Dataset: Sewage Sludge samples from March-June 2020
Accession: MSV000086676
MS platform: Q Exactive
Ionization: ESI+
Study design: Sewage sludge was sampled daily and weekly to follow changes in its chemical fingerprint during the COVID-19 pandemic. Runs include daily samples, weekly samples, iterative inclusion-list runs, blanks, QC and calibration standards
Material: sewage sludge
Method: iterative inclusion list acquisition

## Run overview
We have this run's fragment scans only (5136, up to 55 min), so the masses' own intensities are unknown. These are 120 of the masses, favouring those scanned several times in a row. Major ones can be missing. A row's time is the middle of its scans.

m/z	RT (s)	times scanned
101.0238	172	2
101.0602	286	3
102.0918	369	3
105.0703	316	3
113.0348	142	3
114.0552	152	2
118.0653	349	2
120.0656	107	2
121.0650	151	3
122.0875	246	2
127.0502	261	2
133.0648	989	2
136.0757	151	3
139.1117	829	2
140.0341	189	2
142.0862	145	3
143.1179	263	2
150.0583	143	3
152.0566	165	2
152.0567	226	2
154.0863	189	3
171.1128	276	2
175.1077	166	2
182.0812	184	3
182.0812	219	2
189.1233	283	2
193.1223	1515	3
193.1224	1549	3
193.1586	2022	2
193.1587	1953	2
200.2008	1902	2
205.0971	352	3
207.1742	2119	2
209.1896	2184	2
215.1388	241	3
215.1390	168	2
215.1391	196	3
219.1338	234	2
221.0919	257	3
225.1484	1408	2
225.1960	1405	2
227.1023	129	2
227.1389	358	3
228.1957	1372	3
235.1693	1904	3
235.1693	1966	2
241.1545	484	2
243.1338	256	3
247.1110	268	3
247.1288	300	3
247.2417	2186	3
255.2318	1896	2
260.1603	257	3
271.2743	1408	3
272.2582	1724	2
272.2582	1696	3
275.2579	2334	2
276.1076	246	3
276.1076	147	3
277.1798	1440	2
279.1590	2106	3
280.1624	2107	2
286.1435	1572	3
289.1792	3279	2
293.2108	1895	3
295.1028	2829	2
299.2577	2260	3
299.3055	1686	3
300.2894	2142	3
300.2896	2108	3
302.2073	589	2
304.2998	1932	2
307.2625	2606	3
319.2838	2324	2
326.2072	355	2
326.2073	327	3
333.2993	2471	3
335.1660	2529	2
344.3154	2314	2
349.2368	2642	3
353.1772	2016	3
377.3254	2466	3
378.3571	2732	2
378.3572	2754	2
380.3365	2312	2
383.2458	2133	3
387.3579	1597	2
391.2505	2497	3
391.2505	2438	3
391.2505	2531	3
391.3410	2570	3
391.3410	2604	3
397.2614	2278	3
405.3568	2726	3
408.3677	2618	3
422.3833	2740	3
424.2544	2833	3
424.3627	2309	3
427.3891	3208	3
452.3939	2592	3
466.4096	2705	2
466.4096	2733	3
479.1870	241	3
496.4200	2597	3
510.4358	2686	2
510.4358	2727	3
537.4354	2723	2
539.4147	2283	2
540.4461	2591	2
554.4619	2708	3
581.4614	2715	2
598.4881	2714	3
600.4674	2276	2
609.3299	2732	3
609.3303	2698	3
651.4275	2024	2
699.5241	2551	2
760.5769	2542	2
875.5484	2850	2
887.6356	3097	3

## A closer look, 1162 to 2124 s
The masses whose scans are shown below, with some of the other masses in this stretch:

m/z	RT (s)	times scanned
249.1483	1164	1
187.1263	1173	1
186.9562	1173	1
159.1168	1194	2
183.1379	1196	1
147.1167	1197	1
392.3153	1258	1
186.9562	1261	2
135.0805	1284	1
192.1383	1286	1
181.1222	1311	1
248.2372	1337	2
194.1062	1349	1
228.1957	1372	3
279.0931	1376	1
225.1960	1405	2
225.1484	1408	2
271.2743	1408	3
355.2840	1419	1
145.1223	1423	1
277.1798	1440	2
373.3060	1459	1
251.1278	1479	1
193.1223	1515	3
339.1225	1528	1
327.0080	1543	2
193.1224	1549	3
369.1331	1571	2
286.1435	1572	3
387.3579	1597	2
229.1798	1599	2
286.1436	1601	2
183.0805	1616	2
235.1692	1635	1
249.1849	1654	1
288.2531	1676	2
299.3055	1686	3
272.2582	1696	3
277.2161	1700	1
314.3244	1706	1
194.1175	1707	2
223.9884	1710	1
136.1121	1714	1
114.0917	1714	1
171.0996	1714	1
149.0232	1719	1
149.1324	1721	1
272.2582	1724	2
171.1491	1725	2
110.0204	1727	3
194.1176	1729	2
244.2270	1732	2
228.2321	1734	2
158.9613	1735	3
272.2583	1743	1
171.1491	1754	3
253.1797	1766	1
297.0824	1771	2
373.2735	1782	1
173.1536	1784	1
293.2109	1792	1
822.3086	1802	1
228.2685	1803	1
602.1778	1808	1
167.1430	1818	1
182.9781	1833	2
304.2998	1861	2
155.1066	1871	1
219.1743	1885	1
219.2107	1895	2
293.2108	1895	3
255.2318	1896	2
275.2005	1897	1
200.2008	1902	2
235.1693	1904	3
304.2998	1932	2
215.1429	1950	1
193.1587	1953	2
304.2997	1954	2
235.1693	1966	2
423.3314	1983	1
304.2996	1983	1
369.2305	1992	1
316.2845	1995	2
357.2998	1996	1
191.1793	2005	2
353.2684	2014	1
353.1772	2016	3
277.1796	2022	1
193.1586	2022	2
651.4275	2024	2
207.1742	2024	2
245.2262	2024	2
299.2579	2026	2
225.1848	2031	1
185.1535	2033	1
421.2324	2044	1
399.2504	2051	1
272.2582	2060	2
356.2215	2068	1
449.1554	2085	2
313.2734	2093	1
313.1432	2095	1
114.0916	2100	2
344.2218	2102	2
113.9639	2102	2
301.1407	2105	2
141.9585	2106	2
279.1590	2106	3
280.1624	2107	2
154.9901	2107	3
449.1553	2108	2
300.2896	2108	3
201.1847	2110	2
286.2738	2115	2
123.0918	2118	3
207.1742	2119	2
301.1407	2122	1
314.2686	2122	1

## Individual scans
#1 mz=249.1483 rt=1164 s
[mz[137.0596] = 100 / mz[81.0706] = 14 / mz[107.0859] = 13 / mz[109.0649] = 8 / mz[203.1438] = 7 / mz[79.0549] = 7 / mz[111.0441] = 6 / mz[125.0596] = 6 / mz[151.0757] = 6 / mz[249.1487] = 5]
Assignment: Composition C15H21O3+; not identified further. Estimated probability 1.00.
Fragment ions: m/z 79.0549 C6H7+ | m/z 81.0706 C6H9+ | m/z 107.0859 C8H11+ | m/z 109.0649 C7H9O+ | m/z 111.0441 C6H7O2+ | m/z 125.0596 C7H9O2+ | m/z 137.0596 C8H9O2+ | m/z 151.0757 C9H11O2+ | m/z 203.1438 C14H19O+ | m/z 249.1487 precursor

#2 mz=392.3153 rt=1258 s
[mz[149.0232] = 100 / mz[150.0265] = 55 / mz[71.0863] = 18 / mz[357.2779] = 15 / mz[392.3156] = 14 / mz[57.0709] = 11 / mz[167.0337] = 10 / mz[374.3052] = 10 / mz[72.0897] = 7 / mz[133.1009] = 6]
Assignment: Composition C24H42NO3+; not identified further. Estimated probability 0.94.
Fragment ions: m/z 57.0709 C4H9+ | m/z 71.0863 C5H11+ | m/z 133.1009 C10H13+ | m/z 149.0232 C8H5O3+ | m/z 392.3156 precursor

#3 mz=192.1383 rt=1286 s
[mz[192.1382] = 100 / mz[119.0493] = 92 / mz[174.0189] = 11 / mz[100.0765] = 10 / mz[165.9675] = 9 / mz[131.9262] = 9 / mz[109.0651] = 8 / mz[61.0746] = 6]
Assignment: Best structure, with high confidence: DEET, CCN(CC)C(=O)c1cccc(C)c1 (C12H17NO, [M+H]+). Estimated probability 0.91. Class: Benzene and substituted derivatives.
Fragment ions: m/z 100.0765 C5H10NO+ | m/z 109.0651 C7H9O+ | m/z 119.0493 C8H7O+ | m/z 192.1382 precursor
Ranked candidates for C12H17NO [M+H]+: DEET, CCN(CC)C(=O)c1cccc(C)c1 91% | other 9%

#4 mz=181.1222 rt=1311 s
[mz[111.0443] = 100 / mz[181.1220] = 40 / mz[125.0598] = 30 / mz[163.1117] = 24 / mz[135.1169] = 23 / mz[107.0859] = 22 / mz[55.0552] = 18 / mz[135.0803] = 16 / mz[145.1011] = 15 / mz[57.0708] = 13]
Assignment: Composition C11H17O2+; not identified further. Estimated probability 1.00.
Fragment ions: m/z 55.0552 C4H7+ | m/z 57.0708 C4H9+ | m/z 107.0859 C8H11+ | m/z 111.0443 C6H7O2+ | m/z 125.0598 C7H9O2+ | m/z 135.0803 C9H11O+ | m/z 135.1169 C10H15+ | m/z 145.1011 C11H13+ | m/z 163.1117 C11H15O+ | m/z 181.1220 precursor

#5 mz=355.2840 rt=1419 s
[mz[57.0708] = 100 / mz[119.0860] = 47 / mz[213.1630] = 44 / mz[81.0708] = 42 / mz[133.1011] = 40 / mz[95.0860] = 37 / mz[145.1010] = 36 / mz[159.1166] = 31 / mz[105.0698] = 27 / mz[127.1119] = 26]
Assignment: Composition C21H39O4+; not identified further. Estimated probability 0.97.
Fragment ions: m/z 57.0708 C4H9+ | m/z 81.0708 C6H9+ | m/z 95.0860 C7H11+ | m/z 105.0698 C8H9+ | m/z 119.0860 C9H11+ | m/z 127.1119 C8H15O+ | m/z 133.1011 C10H13+ | m/z 145.1010 C11H13+ | m/z 159.1166 C12H15+

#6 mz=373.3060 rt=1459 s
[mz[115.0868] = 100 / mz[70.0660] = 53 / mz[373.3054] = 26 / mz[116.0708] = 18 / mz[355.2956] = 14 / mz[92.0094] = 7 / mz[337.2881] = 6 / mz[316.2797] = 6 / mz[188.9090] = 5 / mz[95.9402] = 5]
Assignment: Ion C20H41N2O4+, likely [M+H]+ of C20H40N2O4; structure open. Estimated probability 0.98. Class: Carboxylic acids and derivatives.
Fragment ions: m/z 70.0660 C4H8N+ | m/z 115.0868 C5H11N2O+ | m/z 116.0708 C5H10NO2+ | m/z 355.2956 C20H39N2O3+ | m/z 373.3054 precursor

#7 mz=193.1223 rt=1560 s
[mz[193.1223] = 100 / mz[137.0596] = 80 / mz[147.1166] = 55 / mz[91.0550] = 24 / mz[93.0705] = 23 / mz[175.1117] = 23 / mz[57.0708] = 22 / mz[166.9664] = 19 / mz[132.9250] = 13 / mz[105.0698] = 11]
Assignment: Ion C12H17O2+, likely [M+H]+ of C12H16O2; structure open. Estimated probability 0.90.
Fragment ions: m/z 57.0708 C4H9+ | m/z 91.0550 C7H7+ | m/z 93.0705 C7H9+ | m/z 105.0698 C8H9+ | m/z 137.0596 C8H9O2+ | m/z 147.1166 C11H15+ | m/z 175.1117 C12H15O+ | m/z 193.1223 precursor
Ranked candidates for C12H16O2 [M+H]+: ibufenac, CC(C)Cc1ccc(CC(=O)O)cc1 48% | Senkyunolide A, CCCCC1OC(=O)C2=C1CCC=C2 12% | 2-(4-butan-2-ylphenyl)acetic acid, CCC(C)c1ccc(CC(=O)O)cc1 8% | 3-butan-2-yl-4,5-dihydro-3H-2-benzofuran-1-one, CCC(C)C1OC(=O)C2=C1CCC=C2 5% | other 27%

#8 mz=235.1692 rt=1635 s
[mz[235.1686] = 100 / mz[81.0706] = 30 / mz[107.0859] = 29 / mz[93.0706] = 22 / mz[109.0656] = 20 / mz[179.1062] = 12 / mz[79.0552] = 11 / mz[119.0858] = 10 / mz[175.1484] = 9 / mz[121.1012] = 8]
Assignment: Composition C15H23O2+; not identified further. Estimated probability 1.00.
Fragment ions: m/z 79.0552 C6H7+ | m/z 81.0706 C6H9+ | m/z 93.0706 C7H9+ | m/z 107.0859 C8H11+ | m/z 109.0656 C7H9O+ | m/z 119.0858 C9H11+ | m/z 121.1012 C9H13+ | m/z 175.1484 C13H19+ | m/z 235.1686 precursor

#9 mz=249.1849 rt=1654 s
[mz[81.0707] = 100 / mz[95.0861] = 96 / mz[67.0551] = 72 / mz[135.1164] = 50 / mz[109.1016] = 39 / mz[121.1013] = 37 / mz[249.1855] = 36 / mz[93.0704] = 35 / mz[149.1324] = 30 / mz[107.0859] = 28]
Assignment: Composition C16H25O2+; not identified further. Estimated probability 1.00.
Fragment ions: m/z 67.0551 C5H7+ | m/z 81.0707 C6H9+ | m/z 93.0704 C7H9+ | m/z 95.0861 C7H11+ | m/z 107.0859 C8H11+ | m/z 109.1016 C8H13+ | m/z 121.1013 C9H13+ | m/z 135.1164 C10H15+ | m/z 149.1324 C11H17+ | m/z 249.1855 precursor

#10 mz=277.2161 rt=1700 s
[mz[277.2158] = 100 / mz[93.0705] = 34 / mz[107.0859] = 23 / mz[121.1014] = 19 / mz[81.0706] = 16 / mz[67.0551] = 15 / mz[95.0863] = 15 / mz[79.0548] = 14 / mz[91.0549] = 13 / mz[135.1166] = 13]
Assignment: Composition C18H29O2+; not identified further. Estimated probability 1.00.
Fragment ions: m/z 67.0551 C5H7+ | m/z 79.0548 C6H7+ | m/z 81.0706 C6H9+ | m/z 91.0549 C7H7+ | m/z 93.0705 C7H9+ | m/z 95.0863 C7H11+ | m/z 107.0859 C8H11+ | m/z 121.1014 C9H13+ | m/z 135.1166 C10H15+ | m/z 277.2158 precursor

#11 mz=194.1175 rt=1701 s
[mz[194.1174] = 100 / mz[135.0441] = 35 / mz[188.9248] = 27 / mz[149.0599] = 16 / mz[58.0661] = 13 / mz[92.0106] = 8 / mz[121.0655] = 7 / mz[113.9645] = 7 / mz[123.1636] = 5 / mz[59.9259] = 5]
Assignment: Composition C11H16NO2+; not identified further. Estimated probability 0.99.
Fragment ions: m/z 58.0661 C3H8N+ | m/z 121.0655 C8H9O+ | m/z 135.0441 C8H7O2+ | m/z 149.0599 C9H9O2+ | m/z 194.1174 precursor
Ranked candidates for C11H15NO2 [M+H]+: 3,4-Methylenedioxy-N-methylamphetamine (MDMA), CNC(C)Cc1ccc2c(c1)OCO2 40% | 1,3-Benzodioxolylbutanamine, CCC(N)Cc1ccc2c(c1)OCO2 7% | Lobivine, CN(C)CCc1ccc2c(c1)OCO2 6% | 3,4-Methylenedioxyphentermine, CC(C)(N)Cc1ccc2c(c1)OCO2 4% | other 43%

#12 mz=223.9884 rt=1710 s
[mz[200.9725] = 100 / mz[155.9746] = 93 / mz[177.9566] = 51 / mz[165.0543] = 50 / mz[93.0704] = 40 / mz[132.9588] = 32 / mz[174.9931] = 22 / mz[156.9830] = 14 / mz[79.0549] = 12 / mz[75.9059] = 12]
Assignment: Likely inorganic or metal-containing ion. This scan alone may not settle the call. Estimated probability 0.78.

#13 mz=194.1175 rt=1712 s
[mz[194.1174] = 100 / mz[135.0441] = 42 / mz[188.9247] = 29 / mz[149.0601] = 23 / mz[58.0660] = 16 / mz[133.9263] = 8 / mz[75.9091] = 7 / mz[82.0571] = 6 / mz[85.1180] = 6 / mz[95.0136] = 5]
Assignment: Composition C11H16NO2+; not identified further. Estimated probability 0.99.
Fragment ions: m/z 58.0660 C3H8N+ | m/z 95.0136 C5H3O2+ | m/z 135.0441 C8H7O2+ | m/z 149.0601 C9H9O2+ | m/z 194.1174 precursor
Ranked candidates for C11H15NO2 [M+H]+: 3,4-Methylenedioxy-N-methylamphetamine (MDMA), CNC(C)Cc1ccc2c(c1)OCO2 41% | 1,3-Benzodioxolylbutanamine, CCC(N)Cc1ccc2c(c1)OCO2 7% | Lobivine, CN(C)CCc1ccc2c(c1)OCO2 6% | 3,4-Methylenedioxyphentermine, CC(C)(N)Cc1ccc2c(c1)OCO2 4% | other 42%

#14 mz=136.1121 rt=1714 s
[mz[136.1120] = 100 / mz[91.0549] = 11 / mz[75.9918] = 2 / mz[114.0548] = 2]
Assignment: Composition C9H14N+; not identified further. Estimated probability 1.00.
Fragment ions: m/z 91.0549 C7H7+ | m/z 136.1120 precursor

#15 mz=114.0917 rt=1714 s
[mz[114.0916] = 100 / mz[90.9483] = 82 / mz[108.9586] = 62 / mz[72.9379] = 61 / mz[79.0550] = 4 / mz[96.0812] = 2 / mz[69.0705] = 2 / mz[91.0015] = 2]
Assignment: Best ion formula, uncertain: C6H12NO+. Much of the strong signal is not assigned to this ion.

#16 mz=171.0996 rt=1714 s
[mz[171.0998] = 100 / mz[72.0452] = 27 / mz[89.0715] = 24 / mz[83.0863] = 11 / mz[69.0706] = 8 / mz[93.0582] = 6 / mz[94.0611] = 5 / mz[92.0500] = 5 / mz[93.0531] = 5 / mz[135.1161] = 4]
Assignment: Composition C12H12N+; not identified further. The selected precursor is its M+1 isotope peak.

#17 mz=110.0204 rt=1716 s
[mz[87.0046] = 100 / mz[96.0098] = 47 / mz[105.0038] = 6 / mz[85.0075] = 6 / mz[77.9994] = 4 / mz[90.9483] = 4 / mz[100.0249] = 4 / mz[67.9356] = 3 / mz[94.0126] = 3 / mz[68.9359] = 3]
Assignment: Likely inorganic or metal-containing ion. Estimated probability 0.92.

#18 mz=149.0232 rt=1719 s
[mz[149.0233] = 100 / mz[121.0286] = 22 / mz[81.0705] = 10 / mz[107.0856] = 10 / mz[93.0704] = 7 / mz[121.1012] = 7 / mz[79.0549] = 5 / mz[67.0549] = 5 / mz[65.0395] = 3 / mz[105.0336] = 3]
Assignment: Composition C8H5O3+; not identified further. May be an in-source fragment.

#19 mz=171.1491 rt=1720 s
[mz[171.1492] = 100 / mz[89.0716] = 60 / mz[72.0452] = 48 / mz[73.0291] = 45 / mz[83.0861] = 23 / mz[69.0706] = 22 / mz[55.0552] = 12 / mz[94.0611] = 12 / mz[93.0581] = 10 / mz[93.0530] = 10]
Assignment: Ion C9H19N2O+, likely [M+H]+ of C9H18N2O; structure open. Estimated probability 0.98.
Fragment ions: m/z 55.0552 C4H7+ | m/z 69.0706 C5H9+ | m/z 72.0452 C3H6NO+ | m/z 83.0861 C6H11+ | m/z 89.0716 C3H9N2O+ | m/z 93.0581 C6H7N+• | m/z 171.1492 precursor

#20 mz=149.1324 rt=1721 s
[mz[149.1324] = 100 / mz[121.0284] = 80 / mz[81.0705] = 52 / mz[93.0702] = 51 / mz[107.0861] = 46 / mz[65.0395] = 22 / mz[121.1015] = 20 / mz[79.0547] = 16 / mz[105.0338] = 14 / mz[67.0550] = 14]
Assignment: Composition C11H17+; not identified further. Estimated probability 1.00.
Fragment ions: m/z 65.0395 C5H5+ | m/z 67.0550 C5H7+ | m/z 79.0547 C6H7+ | m/z 81.0705 C6H9+ | m/z 93.0702 C7H9+ | m/z 107.0861 C8H11+ | m/z 121.1015 C9H13+ | m/z 149.1324 precursor

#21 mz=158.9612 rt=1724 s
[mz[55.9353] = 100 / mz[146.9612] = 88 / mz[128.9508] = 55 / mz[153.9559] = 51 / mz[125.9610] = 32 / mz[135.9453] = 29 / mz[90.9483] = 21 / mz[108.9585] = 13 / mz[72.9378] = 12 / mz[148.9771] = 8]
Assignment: Likely inorganic or metal-containing ion. Estimated probability 0.80.

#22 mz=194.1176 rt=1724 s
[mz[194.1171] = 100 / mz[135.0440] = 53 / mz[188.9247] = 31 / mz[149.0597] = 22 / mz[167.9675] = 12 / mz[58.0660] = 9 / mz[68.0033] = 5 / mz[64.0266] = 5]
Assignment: [M]+ of C11H16NO2; best candidate, uncertain: (4-carboxyphenyl)methyl-trimethylazanium, C[N+](C)(C)Cc1ccc(C(=O)O)cc1. Estimated probability 0.63.
Fragment ions: m/z 58.0660 C3H8N+ | m/z 135.0440 C8H7O2+ | m/z 149.0597 C9H9O2+ | m/z 194.1171 precursor
Ranked candidates for C11H16NO2 [M]+: (4-carboxyphenyl)methyl-trimethylazanium, C[N+](C)(C)Cc1ccc(C(=O)O)cc1 63% | (3-carboxyphenyl)methyl-trimethylazanium, C[N+](C)(C)Cc1cccc(C(=O)O)c1 3% | other 34%

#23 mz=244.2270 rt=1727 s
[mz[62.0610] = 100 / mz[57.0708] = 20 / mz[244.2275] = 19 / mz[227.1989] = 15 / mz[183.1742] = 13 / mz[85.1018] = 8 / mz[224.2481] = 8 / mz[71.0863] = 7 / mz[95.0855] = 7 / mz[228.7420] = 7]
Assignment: [M+H]+ of C14H29NO2: N-lauroylethanolamine, CCCCCCCCCCCC(=O)NCCO, or an isomer much like it. Estimated probability 0.91.
Fragment ions: m/z 57.0708 C4H9+ | m/z 62.0610 C2H8NO+ | m/z 71.0863 C5H11+ | m/z 85.1018 C6H13+ | m/z 95.0855 C7H11+ | m/z 183.1742 C12H23O+ | m/z 244.2275 precursor

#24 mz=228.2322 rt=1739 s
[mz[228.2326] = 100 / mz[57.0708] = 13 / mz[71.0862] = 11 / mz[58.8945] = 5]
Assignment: Composition C14H30NO+; not identified further. Estimated probability 1.00.
Fragment ions: m/z 57.0708 C4H9+ | m/z 71.0862 C5H11+ | m/z 228.2326 precursor

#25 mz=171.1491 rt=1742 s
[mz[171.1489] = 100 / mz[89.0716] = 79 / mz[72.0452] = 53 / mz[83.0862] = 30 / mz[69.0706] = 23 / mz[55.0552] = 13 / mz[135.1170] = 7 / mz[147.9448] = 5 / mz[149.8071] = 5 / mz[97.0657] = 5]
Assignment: Ion C9H19N2O+, likely [M+H]+ of C9H18N2O; structure open. Estimated probability 0.91.
Fragment ions: m/z 55.0552 C4H7+ | m/z 69.0706 C5H9+ | m/z 72.0452 C3H6NO+ | m/z 83.0862 C6H11+ | m/z 89.0716 C3H9N2O+ | m/z 97.0657 C6H9O+ | m/z 171.1489 precursor
Ranked candidates for C9H18N2O [M+H]+: 3-Cyclohexyl-1,1-dimethylurea, CN(C)C(=O)NC1CCCCC1 49% | other 51%

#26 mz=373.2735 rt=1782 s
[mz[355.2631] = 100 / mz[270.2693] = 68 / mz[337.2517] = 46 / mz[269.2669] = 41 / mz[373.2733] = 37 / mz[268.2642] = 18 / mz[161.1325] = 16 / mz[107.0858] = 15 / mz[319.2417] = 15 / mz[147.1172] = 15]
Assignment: Composition C24H37O3+; not identified further. Estimated probability 1.00. Class: Steroids and steroid derivatives.
Fragment ions: m/z 107.0858 C8H11+ | m/z 147.1172 C11H15+ | m/z 161.1325 C12H17+ | m/z 355.2631 C24H35O2+ | m/z 373.2733 precursor
Ranked candidates: 3a,7k-chenodeoxy-cholic-acid, CC(CCC(=O)O)C1CCC2C3C(=O)CC4CC(O)CCC4(C)C3CCC12C as [M+H-H2O]+ 24% | 6beta-Hydroxy-3-oxo-5beta-cholan-24-oic Acid, CC(CCC(=O)O)C1CCC2C3CC(O)C4CC(=O)CCC4(C)C3CCC12C as [M+H-H2O]+ 10% | CC1CCC(=O)OC12CCC1C3CCC4CC(=O)CCC4(C)C3CCC12C as [M+H]+ 7% | 12alpha-hydroxy-3-oxo-5beta-cholan-24-oate, CC(CCC(=O)O)C1CCC2C3CCC4CC(=O)CCC4(C)C3CC(O)C12C as [M+H-H2O]+ 5% | other 54%

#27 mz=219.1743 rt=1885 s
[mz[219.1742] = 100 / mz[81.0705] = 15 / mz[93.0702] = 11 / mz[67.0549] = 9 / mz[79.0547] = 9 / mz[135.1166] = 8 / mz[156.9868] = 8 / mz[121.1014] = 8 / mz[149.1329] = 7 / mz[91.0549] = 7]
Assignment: Composition C15H23O+; not identified further. Estimated probability 1.00.
Fragment ions: m/z 67.0549 C5H7+ | m/z 79.0547 C6H7+ | m/z 81.0705 C6H9+ | m/z 91.0549 C7H7+ | m/z 93.0702 C7H9+ | m/z 121.1014 C9H13+ | m/z 135.1166 C10H15+ | m/z 149.1329 C11H17+ | m/z 219.1742 precursor

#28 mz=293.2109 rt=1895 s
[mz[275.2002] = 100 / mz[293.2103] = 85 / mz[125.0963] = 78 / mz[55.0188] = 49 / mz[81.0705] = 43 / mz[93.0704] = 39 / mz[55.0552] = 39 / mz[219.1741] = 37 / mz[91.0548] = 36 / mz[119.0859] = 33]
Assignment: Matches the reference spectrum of FA 18:2;O3: C18H32O5, ion [M+H-2H2O]+.
Fragment ions: m/z 55.0188 C3H3O+ | m/z 55.0552 C4H7+ | m/z 81.0705 C6H9+ | m/z 91.0548 C7H7+ | m/z 93.0704 C7H9+ | m/z 119.0859 C9H11+ | m/z 125.0963 C8H13O+ | m/z 293.2103 precursor

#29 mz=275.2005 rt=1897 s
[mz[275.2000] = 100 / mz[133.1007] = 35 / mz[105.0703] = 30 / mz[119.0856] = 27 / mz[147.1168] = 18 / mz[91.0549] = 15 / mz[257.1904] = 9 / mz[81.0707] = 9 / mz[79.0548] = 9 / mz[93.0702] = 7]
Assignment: Composition C18H27O2+; not identified further. Estimated probability 1.00.
Fragment ions: m/z 79.0548 C6H7+ | m/z 81.0707 C6H9+ | m/z 91.0549 C7H7+ | m/z 93.0702 C7H9+ | m/z 105.0703 C8H9+ | m/z 119.0856 C9H11+ | m/z 133.1007 C10H13+ | m/z 147.1168 C11H15+ | m/z 257.1904 C18H25O+ | m/z 275.2000 precursor

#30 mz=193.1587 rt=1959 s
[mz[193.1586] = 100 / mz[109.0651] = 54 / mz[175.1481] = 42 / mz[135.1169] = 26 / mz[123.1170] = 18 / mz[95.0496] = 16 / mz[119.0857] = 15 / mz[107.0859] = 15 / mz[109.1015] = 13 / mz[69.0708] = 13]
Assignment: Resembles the [M+H-2H2O]+ spectrum of 12-Hydroxy lauric acid (O=C(O)CCCCCCCCCCCO, m/z 181.1587); the precursor differs by +C. That gives C13H21O+. The link is tentative.
Fragment ions: m/z 69.0708 C5H9+ | m/z 95.0496 C6H7O+ | m/z 107.0859 C8H11+ | m/z 109.0651 C7H9O+ | m/z 109.1015 C8H13+ | m/z 119.0857 C9H11+ | m/z 123.1170 C9H15+ | m/z 135.1169 C10H15+ | m/z 175.1481 C13H19+ | m/z 193.1586 precursor

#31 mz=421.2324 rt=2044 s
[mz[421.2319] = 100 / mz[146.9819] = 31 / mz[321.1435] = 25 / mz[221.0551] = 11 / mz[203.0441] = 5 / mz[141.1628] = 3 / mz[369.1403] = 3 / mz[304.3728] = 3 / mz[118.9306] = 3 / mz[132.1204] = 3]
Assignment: Ion C18H39NaO7P+, likely [M+Na]+ of C18H39O7P; structure open. Estimated probability 0.98. Class: Organic phosphoric acids and derivatives.
Fragment ions: m/z 146.9819 C2H5NaO4P+ | m/z 203.0441 C6H13NaO4P+ | m/z 221.0551 C6H15NaO5P+ | m/z 421.2319 precursor
Ranked candidates for C18H39O7P [M+Na]+: Tri(butoxyethyl)phosphate, CCCCOCCOP(=O)(OCCOCCCC)OCCOCCCC 17% | other 83%

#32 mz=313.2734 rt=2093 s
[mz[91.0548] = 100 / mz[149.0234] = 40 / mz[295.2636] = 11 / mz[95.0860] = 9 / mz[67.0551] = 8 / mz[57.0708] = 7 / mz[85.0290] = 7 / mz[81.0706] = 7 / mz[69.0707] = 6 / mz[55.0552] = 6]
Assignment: Composition C19H37O3+; not identified further. Estimated probability 1.00.
Fragment ions: m/z 55.0552 C4H7+ | m/z 57.0708 C4H9+ | m/z 67.0551 C5H7+ | m/z 69.0707 C5H9+ | m/z 81.0706 C6H9+ | m/z 85.0290 C4H5O2+ | m/z 91.0548 C7H7+ | m/z 95.0860 C7H11+ | m/z 295.2636 C19H35O2+

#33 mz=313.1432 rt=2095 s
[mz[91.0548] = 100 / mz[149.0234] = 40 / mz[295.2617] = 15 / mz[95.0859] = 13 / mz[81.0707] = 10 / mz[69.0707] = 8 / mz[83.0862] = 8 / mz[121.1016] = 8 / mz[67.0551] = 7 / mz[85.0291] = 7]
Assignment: Ion C19H21O4+, likely [M+H]+ of C19H20O4; structure open. Estimated probability 0.96.
Fragment ions: m/z 67.0551 C5H7+ | m/z 69.0707 C5H9+ | m/z 81.0707 C6H9+ | m/z 83.0862 C6H11+ | m/z 85.0291 C4H5O2+ | m/z 91.0548 C7H7+ | m/z 95.0859 C7H11+ | m/z 121.1016 C9H13+ | m/z 149.0234 C8H5O3+
Ranked candidates for C19H20O4 [M+H]+: Benzyl butyl phthalate, CCCCOC(=O)c1ccccc1C(=O)OCc1ccccc1 12% | other 88%

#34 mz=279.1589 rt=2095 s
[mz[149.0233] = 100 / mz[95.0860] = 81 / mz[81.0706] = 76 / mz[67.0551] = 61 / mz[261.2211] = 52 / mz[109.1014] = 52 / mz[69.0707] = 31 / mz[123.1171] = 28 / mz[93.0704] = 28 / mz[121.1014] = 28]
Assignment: Ion C16H23O4+, likely [M+H]+ of C16H22O4; structure open. Estimated probability 0.98.
Fragment ions: m/z 67.0551 C5H7+ | m/z 69.0707 C5H9+ | m/z 81.0706 C6H9+ | m/z 93.0704 C7H9+ | m/z 95.0860 C7H11+ | m/z 109.1014 C8H13+ | m/z 121.1014 C9H13+ | m/z 123.1171 C9H15+ | m/z 149.0233 C8H5O3+

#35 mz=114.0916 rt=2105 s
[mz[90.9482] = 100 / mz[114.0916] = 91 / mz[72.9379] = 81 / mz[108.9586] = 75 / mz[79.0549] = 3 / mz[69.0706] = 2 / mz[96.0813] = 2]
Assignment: Best ion formula, uncertain: C6H12NO+. Much of the strong signal is not assigned to this ion.

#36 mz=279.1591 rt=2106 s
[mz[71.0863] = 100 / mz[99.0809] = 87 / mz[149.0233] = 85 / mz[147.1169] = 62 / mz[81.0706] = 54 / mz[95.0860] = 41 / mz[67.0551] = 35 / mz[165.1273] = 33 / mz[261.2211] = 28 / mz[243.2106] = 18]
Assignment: Ion C16H23O4+, likely [M+H]+ of C16H22O4; structure open. Estimated probability 0.89.
Fragment ions: m/z 67.0551 C5H7+ | m/z 71.0863 C5H11+ | m/z 81.0706 C6H9+ | m/z 95.0860 C7H11+ | m/z 99.0809 C6H11O+ | m/z 147.1169 C11H15+ | m/z 149.0233 C8H5O3+ | m/z 165.1273 C11H17O+

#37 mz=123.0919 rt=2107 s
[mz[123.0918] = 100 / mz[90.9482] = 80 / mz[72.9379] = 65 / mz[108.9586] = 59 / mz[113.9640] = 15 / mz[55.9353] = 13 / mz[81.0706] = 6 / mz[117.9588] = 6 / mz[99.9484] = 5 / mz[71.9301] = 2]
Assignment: Likely inorganic or metal-containing ion. This scan alone may not settle the call. Estimated probability 0.78.

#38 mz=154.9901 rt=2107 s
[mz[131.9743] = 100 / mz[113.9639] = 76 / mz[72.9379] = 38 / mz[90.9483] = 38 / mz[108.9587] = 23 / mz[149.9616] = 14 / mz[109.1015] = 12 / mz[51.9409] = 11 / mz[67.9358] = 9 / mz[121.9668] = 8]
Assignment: Likely inorganic or metal-containing ion. Estimated probability 0.80.

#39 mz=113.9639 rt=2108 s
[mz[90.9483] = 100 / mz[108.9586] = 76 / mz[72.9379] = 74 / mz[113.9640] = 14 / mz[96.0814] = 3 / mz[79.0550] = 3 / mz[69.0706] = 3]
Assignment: Likely iron adduct ion: FeC2H4NO+. Estimated probability 0.97.

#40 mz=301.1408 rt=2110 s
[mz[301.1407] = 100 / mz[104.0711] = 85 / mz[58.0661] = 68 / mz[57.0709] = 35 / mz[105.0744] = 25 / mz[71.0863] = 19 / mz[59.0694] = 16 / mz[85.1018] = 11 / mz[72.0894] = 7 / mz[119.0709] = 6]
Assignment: This mass peaks at the same time as that of scan 34, and the two masses fit one molecule, C16H22O4, as [M+H]+ there and [M+Na]+ here. So this ion is probably C16H22NaO4+.

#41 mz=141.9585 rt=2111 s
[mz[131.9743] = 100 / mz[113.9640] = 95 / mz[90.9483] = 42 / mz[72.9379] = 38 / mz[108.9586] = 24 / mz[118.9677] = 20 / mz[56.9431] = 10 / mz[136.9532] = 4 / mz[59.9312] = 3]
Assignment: Likely inorganic or metal-containing ion. Estimated probability 0.80.

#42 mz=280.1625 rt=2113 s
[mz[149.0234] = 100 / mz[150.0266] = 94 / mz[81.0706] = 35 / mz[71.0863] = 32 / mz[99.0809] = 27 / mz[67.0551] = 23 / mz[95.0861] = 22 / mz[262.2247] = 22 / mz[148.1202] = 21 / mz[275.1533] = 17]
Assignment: Ion C16H23O4+, likely [M+H]+ of C16H22O4; structure open. The selected precursor is its M+1 isotope peak. Estimated probability 0.83.

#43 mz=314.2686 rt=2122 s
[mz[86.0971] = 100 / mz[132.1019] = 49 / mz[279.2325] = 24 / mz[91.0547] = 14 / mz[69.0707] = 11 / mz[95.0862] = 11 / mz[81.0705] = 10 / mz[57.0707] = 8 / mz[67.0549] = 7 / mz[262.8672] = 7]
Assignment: Composition C18H36NO3+; not identified further. Estimated probability 1.00. Class: Carboxylic acids and derivatives.
Fragment ions: m/z 57.0707 C4H9+ | m/z 67.0549 C5H7+ | m/z 69.0707 C5H9+ | m/z 81.0705 C6H9+ | m/z 86.0971 C5H12N+ | m/z 91.0547 C7H7+ | m/z 95.0862 C7H11+ | m/z 132.1019 C6H14NO2+ | m/z 279.2325 C18H31O2+

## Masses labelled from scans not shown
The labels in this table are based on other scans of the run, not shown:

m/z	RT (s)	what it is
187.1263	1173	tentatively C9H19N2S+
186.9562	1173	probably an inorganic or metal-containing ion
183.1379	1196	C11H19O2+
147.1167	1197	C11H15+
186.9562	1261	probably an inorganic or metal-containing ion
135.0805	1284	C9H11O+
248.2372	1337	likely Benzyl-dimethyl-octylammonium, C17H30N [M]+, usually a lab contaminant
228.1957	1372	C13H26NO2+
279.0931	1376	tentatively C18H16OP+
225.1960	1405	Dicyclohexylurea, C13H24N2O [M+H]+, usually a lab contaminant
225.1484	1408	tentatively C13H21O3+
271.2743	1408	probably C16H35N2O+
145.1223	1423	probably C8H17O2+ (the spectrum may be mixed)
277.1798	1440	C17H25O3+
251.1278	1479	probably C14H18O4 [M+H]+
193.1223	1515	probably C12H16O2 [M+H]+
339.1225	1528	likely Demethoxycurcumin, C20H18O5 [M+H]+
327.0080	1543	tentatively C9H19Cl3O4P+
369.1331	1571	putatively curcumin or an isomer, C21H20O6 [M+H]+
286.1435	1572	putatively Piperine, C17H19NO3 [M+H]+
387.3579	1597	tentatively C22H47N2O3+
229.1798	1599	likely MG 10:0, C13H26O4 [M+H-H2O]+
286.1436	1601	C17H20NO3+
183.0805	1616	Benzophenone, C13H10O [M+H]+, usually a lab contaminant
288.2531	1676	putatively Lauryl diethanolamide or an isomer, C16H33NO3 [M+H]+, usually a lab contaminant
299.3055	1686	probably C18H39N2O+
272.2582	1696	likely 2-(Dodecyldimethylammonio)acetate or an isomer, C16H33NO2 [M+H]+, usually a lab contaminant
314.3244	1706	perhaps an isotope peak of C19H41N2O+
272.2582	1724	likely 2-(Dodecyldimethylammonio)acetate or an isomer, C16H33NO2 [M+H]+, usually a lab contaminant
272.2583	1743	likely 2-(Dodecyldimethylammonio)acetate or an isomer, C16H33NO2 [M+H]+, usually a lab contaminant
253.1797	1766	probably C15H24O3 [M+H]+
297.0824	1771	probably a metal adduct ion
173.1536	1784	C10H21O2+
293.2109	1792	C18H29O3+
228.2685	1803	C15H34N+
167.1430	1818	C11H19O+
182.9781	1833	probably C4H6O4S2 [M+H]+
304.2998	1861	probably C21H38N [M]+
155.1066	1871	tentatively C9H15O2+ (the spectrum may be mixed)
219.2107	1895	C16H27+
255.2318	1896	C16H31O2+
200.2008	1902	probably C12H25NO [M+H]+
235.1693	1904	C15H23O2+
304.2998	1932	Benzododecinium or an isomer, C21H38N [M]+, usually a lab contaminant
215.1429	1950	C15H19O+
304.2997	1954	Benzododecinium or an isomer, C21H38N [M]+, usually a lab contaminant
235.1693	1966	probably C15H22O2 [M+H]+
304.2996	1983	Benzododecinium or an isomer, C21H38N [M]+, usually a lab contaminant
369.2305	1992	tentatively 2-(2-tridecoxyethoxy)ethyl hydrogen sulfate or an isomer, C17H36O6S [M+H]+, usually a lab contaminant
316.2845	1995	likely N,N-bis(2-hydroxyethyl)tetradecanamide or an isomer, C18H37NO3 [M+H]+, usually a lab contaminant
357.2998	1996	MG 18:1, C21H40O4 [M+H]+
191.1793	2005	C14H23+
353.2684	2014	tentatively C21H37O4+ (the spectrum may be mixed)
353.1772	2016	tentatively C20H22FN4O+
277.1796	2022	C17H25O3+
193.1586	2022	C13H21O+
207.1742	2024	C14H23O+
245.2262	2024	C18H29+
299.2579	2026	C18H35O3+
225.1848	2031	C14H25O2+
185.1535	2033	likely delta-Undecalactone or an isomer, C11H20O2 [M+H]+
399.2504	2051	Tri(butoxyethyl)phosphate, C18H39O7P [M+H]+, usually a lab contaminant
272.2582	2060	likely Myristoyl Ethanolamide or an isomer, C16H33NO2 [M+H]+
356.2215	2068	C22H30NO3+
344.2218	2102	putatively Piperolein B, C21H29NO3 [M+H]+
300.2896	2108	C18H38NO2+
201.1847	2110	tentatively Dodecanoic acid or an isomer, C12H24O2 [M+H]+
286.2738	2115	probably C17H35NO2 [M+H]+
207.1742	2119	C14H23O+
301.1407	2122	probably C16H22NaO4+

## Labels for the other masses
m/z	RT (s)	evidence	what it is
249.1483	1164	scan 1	C15H21O3+
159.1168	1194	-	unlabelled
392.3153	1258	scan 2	C24H42NO3+
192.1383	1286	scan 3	DEET, C12H17NO [M+H]+
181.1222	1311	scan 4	C11H17O2+
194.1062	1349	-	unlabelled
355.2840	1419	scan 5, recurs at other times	C21H39O4+ (perhaps background, or a peak's tail)
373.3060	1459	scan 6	probably C20H40N2O4 [M+H]+
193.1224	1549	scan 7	probably C12H16O2 [M+H]+
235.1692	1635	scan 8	C15H23O2+
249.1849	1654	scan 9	C16H25O2+
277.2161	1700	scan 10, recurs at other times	C18H29O2+ (perhaps background, or a peak's tail)
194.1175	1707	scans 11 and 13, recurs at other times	C11H16NO2+ (perhaps background, or a peak's tail)
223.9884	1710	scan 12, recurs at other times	probably an inorganic or metal-containing ion (perhaps background, or a peak's tail)
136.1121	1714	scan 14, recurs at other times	C9H14N+ (perhaps background, or a peak's tail)
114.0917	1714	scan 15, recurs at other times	tentatively C6H12NO+ (the spectrum may be mixed) (perhaps background, or a peak's tail)
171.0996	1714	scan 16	perhaps an isotope peak of C12H12N+
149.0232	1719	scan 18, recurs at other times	probably C8H5O3+ (perhaps background, or a peak's tail)
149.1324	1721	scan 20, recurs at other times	C11H17+ (perhaps background, or a peak's tail)
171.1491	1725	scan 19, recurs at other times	probably C9H18N2O [M+H]+ (perhaps background, or a peak's tail)
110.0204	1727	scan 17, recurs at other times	probably an inorganic or metal-containing ion (perhaps background, or a peak's tail)
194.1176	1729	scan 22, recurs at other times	tentatively (4-carboxyphenyl)methyl-trimethylazanium, C11H16NO2 [M]+, usually a lab contaminant (perhaps background, or a peak's tail)
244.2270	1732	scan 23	N-lauroylethanolamine or an isomer, C14H29NO2 [M+H]+
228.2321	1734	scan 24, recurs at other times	C14H30NO+ (perhaps background, or a peak's tail)
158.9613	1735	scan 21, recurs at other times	probably an inorganic or metal-containing ion (perhaps background, or a peak's tail)
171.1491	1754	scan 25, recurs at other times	probably C9H18N2O [M+H]+ (perhaps background, or a peak's tail)
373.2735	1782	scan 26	C24H37O3+
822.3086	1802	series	probably a PEG-type polymer or detergent, one of a series 44.026 Da apart in neutral mass
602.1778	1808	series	probably a PEG-type polymer or detergent, one of a series 44.026 Da apart in neutral mass
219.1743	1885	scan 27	C15H23O+
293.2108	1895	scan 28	putatively FA 18:2;O3, C18H32O5 [M+H-2H2O]+
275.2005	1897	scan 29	C18H27O2+
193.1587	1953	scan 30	C13H21O+
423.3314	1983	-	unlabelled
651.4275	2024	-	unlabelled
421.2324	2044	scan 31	probably C18H39O7P [M+Na]+
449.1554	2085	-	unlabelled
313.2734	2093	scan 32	C19H37O3+
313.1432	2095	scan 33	probably C19H20O4 [M+H]+
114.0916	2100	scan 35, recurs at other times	tentatively C6H12NO+ (the spectrum may be mixed) (perhaps background, or a peak's tail)
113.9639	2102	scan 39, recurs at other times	probably an iron adduct ion (perhaps background, or a peak's tail)
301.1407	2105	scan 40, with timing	probably [M+Na]+ of the molecule that gives 279.1590 (C16H22O4)
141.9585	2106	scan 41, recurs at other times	probably an inorganic or metal-containing ion (perhaps background, or a peak's tail)
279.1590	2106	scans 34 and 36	probably C16H22O4 [M+H]+
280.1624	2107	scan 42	perhaps an isotope peak of C16H23O4+
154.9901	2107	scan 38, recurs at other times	probably an inorganic or metal-containing ion (perhaps background, or a peak's tail)
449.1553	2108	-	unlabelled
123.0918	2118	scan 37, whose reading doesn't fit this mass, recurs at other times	unlabelled (perhaps background, or a peak's tail)
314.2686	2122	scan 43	C18H36NO3+

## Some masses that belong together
- At 2106 s, 2 masses probably come from one molecule, C16H22O4: 279.1590 [M+H]+ and 301.1407 [M+Na]+.